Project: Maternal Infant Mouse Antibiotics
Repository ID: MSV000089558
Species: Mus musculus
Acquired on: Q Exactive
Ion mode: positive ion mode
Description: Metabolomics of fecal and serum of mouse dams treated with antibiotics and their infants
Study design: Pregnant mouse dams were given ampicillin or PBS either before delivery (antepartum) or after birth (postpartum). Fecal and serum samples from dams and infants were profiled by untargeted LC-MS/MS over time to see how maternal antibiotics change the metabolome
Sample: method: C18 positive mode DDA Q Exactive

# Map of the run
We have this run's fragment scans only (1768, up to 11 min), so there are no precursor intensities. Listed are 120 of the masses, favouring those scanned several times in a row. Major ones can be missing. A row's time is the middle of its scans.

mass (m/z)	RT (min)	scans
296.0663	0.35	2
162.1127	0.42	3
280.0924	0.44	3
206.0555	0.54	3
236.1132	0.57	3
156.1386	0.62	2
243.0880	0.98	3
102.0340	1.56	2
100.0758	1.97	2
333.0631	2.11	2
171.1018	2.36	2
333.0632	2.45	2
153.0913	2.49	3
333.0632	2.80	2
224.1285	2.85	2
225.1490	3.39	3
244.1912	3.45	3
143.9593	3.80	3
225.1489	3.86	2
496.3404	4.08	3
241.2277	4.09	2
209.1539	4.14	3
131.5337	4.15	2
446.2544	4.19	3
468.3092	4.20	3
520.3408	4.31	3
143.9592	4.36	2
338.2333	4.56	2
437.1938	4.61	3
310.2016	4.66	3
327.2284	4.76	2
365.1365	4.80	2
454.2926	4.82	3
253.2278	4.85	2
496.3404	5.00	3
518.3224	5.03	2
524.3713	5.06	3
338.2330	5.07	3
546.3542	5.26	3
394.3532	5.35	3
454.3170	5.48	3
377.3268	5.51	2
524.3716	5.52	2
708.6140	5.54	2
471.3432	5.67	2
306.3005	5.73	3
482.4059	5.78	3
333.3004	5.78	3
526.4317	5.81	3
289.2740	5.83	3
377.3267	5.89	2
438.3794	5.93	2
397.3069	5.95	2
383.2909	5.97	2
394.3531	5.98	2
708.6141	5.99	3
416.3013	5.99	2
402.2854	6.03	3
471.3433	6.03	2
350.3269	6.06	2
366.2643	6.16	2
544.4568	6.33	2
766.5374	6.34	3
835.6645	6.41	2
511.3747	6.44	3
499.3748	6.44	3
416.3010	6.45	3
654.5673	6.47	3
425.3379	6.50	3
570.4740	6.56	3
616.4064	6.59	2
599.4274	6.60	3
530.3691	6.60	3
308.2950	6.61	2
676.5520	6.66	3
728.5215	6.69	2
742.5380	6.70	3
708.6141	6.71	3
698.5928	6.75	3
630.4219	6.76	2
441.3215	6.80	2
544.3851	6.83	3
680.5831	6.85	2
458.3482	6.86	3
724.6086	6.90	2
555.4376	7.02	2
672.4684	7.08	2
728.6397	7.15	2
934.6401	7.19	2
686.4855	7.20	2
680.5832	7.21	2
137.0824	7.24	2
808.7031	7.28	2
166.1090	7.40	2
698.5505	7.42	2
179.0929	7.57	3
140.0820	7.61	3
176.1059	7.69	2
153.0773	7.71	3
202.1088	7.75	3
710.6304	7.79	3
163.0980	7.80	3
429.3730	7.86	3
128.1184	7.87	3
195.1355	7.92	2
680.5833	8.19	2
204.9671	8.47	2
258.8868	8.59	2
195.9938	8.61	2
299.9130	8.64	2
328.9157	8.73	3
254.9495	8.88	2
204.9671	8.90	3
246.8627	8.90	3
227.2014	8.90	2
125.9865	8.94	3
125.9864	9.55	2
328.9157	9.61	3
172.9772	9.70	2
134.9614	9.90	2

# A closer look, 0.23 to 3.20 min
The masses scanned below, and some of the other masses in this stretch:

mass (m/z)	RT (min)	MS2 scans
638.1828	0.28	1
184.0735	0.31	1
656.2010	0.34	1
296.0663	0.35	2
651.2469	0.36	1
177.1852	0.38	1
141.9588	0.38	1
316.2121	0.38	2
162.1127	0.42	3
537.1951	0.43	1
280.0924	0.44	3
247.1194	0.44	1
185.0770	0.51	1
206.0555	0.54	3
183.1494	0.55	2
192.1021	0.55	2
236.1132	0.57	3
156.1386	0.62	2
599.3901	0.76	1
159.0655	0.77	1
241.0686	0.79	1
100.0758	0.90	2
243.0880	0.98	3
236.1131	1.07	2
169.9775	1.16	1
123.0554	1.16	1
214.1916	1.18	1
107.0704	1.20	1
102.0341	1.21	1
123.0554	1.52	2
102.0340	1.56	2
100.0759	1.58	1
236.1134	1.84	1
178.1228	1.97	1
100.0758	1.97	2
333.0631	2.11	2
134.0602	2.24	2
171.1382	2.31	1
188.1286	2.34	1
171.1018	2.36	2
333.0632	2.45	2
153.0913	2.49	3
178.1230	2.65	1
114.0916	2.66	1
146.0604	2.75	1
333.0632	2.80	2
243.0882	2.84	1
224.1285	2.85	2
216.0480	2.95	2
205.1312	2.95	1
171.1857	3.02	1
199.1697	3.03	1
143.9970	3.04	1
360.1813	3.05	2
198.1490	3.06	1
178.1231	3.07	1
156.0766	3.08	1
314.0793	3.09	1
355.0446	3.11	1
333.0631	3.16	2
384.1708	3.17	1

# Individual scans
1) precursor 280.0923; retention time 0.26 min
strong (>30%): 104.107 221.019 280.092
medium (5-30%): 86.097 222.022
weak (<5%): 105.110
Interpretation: Glycero-3-phosphocholine, C[N+](C)(C)CCOP(=O)([O-])OCC(O)CO; C8H20NO6P, [M+Na]+. No standard was run. Confidence 0.98. Class: Glycerophospholipids.
Candidates for C8H20NO6P [M+Na]+, with the chance of each: Glycero-3-phosphocholine, C[N+](C)(C)CCOP(=O)([O-])OCC(O)CO: 98%; other: 2%

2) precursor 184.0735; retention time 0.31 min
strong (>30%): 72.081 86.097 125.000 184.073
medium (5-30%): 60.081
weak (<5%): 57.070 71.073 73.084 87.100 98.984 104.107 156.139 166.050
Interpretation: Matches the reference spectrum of Phosphocholine. Formula C5H14NO4P, ion [M+H]+, structure C[N+](C)(C)CCOP(=O)([O-])O. (Organonitrogen compounds)

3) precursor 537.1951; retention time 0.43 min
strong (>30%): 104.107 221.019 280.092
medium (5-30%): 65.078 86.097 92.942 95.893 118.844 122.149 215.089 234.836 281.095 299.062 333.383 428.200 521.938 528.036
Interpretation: Elutes with scan 1, and the two masses fit one molecule, C8H20NO6P, as [M+Na]+ there and [2M+Na]+ here. The ion is then C16H40N2NaO12P2+.

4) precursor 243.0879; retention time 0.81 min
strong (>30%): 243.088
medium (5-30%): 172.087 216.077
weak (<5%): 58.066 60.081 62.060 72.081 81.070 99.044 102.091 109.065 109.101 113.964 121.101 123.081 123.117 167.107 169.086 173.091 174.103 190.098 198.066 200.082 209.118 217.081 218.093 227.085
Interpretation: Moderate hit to lumichrome, n1c(O)nc2nc3cc(C)c(C)cc3nc2c1O; C12H10N4O2 as [M+H]+. The formula is firmer than the structure. Class: Pteridines and derivatives.

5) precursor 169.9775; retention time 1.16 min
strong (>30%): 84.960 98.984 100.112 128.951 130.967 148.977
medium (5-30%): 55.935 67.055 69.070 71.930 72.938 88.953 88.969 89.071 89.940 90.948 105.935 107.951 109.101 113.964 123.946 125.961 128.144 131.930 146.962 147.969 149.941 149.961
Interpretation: Reads as inorganic or metal-containing ion. Confidence 0.80.

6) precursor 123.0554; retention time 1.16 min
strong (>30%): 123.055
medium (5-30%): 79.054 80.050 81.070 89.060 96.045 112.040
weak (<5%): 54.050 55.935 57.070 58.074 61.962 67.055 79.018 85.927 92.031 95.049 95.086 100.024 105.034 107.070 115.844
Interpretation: Mass differences fit HCN to 96.045, HNCO to 80.050. [M+H]+ of C6H6N2O, probably Nicotinamide, NC(=O)c1cccnc1.

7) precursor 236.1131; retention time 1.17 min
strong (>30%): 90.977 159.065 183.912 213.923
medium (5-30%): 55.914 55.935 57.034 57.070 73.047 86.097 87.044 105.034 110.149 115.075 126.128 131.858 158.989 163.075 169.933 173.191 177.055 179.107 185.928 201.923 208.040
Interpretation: Ion formula C9H18NO6+; adduct and structure open. Much of the strong signal is not assigned to this ion.

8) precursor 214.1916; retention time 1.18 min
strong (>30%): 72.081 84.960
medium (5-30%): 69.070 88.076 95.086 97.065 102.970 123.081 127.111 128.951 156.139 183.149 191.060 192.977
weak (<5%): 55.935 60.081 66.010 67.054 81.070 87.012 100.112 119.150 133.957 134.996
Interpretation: Mass differences fit CH5N to 183.149. By mass alone: 156.139 C9H18NO+, 127.111 C8H15O+, 97.065 C6H9O+, 95.086 C7H11+, 72.081 C4H10N+.

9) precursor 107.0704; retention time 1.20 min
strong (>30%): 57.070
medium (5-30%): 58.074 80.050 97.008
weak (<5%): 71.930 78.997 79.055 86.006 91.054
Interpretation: Likely formula C4H10O3 ([M+H]+, ion C4H11O3+).

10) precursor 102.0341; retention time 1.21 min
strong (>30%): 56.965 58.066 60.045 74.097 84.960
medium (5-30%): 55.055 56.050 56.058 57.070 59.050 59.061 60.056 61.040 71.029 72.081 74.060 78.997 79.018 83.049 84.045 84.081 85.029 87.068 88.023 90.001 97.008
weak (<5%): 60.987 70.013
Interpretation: No annotation.

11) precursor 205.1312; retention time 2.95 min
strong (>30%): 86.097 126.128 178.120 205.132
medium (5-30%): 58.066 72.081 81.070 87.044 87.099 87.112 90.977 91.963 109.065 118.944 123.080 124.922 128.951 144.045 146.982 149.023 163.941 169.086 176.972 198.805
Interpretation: Mass differences fit HCN to 178.120. Ion formula C10H18N2NaO+; adduct and structure open. A better scan would help confirm this. Confidence 0.93.

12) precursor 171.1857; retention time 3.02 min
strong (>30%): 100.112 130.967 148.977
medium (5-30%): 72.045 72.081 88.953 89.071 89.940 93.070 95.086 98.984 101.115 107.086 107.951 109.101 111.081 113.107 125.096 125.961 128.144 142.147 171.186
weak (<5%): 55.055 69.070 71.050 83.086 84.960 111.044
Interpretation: Likely formula C10H22N2 ([M+H]+, ion C10H23N2+). Confidence 0.85.

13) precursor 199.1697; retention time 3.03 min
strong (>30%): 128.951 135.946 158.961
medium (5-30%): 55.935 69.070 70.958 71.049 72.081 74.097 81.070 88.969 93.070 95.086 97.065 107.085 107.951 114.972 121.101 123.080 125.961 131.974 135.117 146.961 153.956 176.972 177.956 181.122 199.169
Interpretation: Likely formula C12H22O2 ([M+H]+, ion C12H23O2+). Much of the strong signal is not assigned to this ion.

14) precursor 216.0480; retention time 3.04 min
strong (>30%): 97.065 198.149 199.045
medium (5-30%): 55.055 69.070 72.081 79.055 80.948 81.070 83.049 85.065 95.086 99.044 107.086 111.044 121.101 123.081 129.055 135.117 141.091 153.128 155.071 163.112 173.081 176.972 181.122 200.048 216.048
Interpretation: Likely formula C12H9NOS ([M+H]+, ion C12H10NOS+).

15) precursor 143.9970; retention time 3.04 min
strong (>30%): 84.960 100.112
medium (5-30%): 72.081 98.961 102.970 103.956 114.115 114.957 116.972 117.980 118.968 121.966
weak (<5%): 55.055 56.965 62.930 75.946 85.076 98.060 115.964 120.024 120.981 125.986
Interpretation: Reads as inorganic or metal-containing ion. A better scan would help confirm this. Confidence 0.78.

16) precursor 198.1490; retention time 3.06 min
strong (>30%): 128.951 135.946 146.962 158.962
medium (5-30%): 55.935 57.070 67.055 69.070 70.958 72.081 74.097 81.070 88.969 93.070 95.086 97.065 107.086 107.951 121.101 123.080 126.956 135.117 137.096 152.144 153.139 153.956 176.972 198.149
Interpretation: Mass differences fit CH2O2 to 152.144, C3H9NO2 to 107.086. Ion formula probably C11H20NO2+. Much of the strong signal is not assigned to this ion.

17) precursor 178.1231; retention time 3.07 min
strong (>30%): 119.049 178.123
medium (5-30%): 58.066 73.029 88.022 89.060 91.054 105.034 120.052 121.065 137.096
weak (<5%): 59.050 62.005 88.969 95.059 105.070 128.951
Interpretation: Mass differences fit C3H9N to 119.049. Ion formula C11H16NO+; adduct and structure open. A better scan would help confirm this. Confidence 0.93.
Candidates for C11H16NO [M]+, with the chance of each: trimethyl(phenacyl)azanium, C[N+](C)(C)CC(=O)c1ccccc1: 44%; other: 56%

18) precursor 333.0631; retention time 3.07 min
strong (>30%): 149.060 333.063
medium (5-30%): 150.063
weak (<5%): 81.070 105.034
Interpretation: [M+Na]+ of C12H14N4O4S, probably Sulfadimethoxine, COc1cc(NS(=O)(=O)c2ccc(N)cc2)nc(OC)n1. Confidence 0.74. Class: Benzene and substituted derivatives. Another ion of the same compound would help confirm this.

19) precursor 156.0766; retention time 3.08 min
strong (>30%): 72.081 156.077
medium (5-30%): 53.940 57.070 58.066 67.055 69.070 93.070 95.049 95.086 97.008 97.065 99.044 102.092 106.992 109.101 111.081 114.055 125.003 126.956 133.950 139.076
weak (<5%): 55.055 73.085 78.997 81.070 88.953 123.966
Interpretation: By mass alone: 97.065 C6H9O+, 95.086 C7H11+, 72.081 C4H10N+, 58.066 C3H8N+, 57.070 C4H9+.

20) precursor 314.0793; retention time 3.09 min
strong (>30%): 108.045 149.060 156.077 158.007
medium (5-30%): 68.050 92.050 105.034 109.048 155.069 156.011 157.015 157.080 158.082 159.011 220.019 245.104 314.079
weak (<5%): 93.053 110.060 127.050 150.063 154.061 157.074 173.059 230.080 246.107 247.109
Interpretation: By mass alone: 156.077 C6H10N3O2+, 108.045 C6H6NO+, 92.050 C6H6N+, 68.050 C4H6N+.

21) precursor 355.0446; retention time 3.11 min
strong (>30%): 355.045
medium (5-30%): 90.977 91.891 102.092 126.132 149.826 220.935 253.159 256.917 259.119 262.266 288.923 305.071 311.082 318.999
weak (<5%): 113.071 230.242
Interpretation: Appears at about the same time as scan 18, and together they fit one molecule, C12H14N4O4S, as [M+Na]+ there and [M+2Na-H]+ here. Going by this scan only: Ion formula probably C13H16N4O2PS2+. A better scan would help confirm this.

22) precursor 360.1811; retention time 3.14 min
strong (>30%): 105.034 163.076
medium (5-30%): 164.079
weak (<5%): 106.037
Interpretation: Tentatively Di(propylene glycol) dibenzoate, CC(COCC(C)OC(=O)c1ccccc1)OC(=O)c1ccccc1 (C20H22O5, [M+NH4]+). Confidence 0.63. Class: Benzene and substituted derivatives.
Candidates for C20H22O5 [M+NH4]+, with the chance of each: Di(propylene glycol) dibenzoate, CC(COCC(C)OC(=O)c1ccccc1)OC(=O)c1ccccc1: 63%; 2-(2-benzoyloxypropoxy)propyl benzoate, CC(COC(=O)c1ccccc1)OCC(C)OC(=O)c1ccccc1: 14%; 2-(1-benzoyloxypropan-2-yloxy)propyl benzoate, CC(COC(=O)c1ccccc1)OC(C)COC(=O)c1ccccc1: 6%; 3-(3-benzoyloxypropoxy)propyl benzoate, O=C(OCCCOCCCOC(=O)c1ccccc1)c1ccccc1: 4%; other: 13%

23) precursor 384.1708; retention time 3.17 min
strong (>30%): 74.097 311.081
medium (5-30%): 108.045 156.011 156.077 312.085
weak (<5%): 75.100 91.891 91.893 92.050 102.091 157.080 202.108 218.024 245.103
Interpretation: By mass alone: 156.077 C6H10N3O2+, 108.045 C6H6NO+, 74.097 C4H12N+. Tentative formulas, best first: C24H22N3O2+ 0.41; C16H26N5O4S+ 0.14.

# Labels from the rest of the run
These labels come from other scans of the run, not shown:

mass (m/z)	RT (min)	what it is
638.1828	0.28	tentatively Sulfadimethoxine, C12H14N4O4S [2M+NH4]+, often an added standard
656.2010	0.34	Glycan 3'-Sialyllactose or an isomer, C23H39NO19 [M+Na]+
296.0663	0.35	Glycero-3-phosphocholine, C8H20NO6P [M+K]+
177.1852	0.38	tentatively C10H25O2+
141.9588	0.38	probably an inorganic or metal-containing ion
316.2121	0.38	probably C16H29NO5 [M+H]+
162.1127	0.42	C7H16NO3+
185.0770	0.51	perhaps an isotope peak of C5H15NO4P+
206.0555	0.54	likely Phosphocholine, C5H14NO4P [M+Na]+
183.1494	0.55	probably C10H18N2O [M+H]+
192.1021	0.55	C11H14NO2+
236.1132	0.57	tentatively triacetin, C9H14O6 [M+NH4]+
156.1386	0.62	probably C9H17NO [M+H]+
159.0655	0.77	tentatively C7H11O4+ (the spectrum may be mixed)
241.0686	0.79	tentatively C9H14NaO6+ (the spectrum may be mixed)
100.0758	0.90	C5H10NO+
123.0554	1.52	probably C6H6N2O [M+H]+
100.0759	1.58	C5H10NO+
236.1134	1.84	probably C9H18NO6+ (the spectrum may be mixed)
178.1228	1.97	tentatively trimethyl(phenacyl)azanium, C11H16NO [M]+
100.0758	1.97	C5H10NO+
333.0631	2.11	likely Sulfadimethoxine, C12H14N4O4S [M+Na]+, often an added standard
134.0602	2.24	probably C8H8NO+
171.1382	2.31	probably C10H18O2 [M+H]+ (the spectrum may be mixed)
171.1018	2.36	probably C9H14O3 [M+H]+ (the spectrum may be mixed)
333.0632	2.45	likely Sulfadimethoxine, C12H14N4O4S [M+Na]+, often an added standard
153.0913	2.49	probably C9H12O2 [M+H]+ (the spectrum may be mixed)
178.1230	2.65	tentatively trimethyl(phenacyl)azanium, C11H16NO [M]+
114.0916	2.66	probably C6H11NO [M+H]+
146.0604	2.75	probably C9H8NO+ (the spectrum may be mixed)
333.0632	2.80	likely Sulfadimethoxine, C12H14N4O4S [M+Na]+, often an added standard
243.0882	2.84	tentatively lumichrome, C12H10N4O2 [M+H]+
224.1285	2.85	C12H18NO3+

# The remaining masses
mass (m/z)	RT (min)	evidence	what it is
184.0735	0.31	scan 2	putatively Phosphocholine, C5H14NO4P [M+H]+
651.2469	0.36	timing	probably [M+NH4]+ of the molecule that gives 656.2010 (Glycan 3'-Sialyllactose or an isomer)
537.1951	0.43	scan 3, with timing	probably [2M+Na]+ of the molecule that gives 280.0924 (Glycero-3-phosphocholine)
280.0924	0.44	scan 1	Glycero-3-phosphocholine, C8H20NO6P [M+Na]+
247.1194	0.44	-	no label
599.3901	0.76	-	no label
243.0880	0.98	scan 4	tentatively lumichrome or an isomer, C12H10N4O2 [M+H]+
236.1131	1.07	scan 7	probably C9H18NO6+ (the spectrum may be mixed)
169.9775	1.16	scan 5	probably an inorganic or metal-containing ion
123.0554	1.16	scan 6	likely Nicotinamide, C6H6N2O [M+H]+
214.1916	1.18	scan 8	no label
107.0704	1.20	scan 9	probably C4H10O3 [M+H]+
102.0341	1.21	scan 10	no label
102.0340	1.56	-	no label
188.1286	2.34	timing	probably [M+NH4]+ of the molecule that gives 171.1018 (C9H14O3)
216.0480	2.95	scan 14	probably C12H9NOS [M+H]+
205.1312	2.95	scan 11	probably C10H18N2NaO+
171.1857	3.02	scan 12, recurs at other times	probably C10H22N2 [M+H]+ (perhaps background, or a peak's tail)
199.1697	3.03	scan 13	probably C12H22O2 [M+H]+ (the spectrum may be mixed)
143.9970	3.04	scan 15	probably an inorganic or metal-containing ion
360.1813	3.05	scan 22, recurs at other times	tentatively Di(propylene glycol) dibenzoate, C20H22O5 [M+NH4]+, usually a lab contaminant (perhaps background, or a peak's tail)
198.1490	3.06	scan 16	tentatively C11H20NO2+ (the spectrum may be mixed)
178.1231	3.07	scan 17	probably C11H16NO+
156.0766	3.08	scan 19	no label
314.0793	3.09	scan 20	no label
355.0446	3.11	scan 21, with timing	tentatively C13H16N4O2PS2+, though it may just be [M+2Na-H]+ of the molecule that gives 333.0631 (likely Sulfadimethoxine), often an added standard
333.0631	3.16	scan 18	likely Sulfadimethoxine, C12H14N4O4S [M+Na]+, often an added standard
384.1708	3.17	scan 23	no label

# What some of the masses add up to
- At 0.34 min, 2 masses probably come from one molecule, Glycan 3'-Sialyllactose or an isomer (C23H39NO19): 656.2010 [M+Na]+ and 651.2469 [M+NH4]+.
- At 0.44 min, 2 masses probably come from one molecule, Glycero-3-phosphocholine (C8H20NO6P): 280.0924 [M+Na]+ and 537.1951 [2M+Na]+.
- At 2.36 min, 2 masses probably come from one molecule, C9H14O3: 171.1018 [M+H]+ and 188.1286 [M+NH4]+.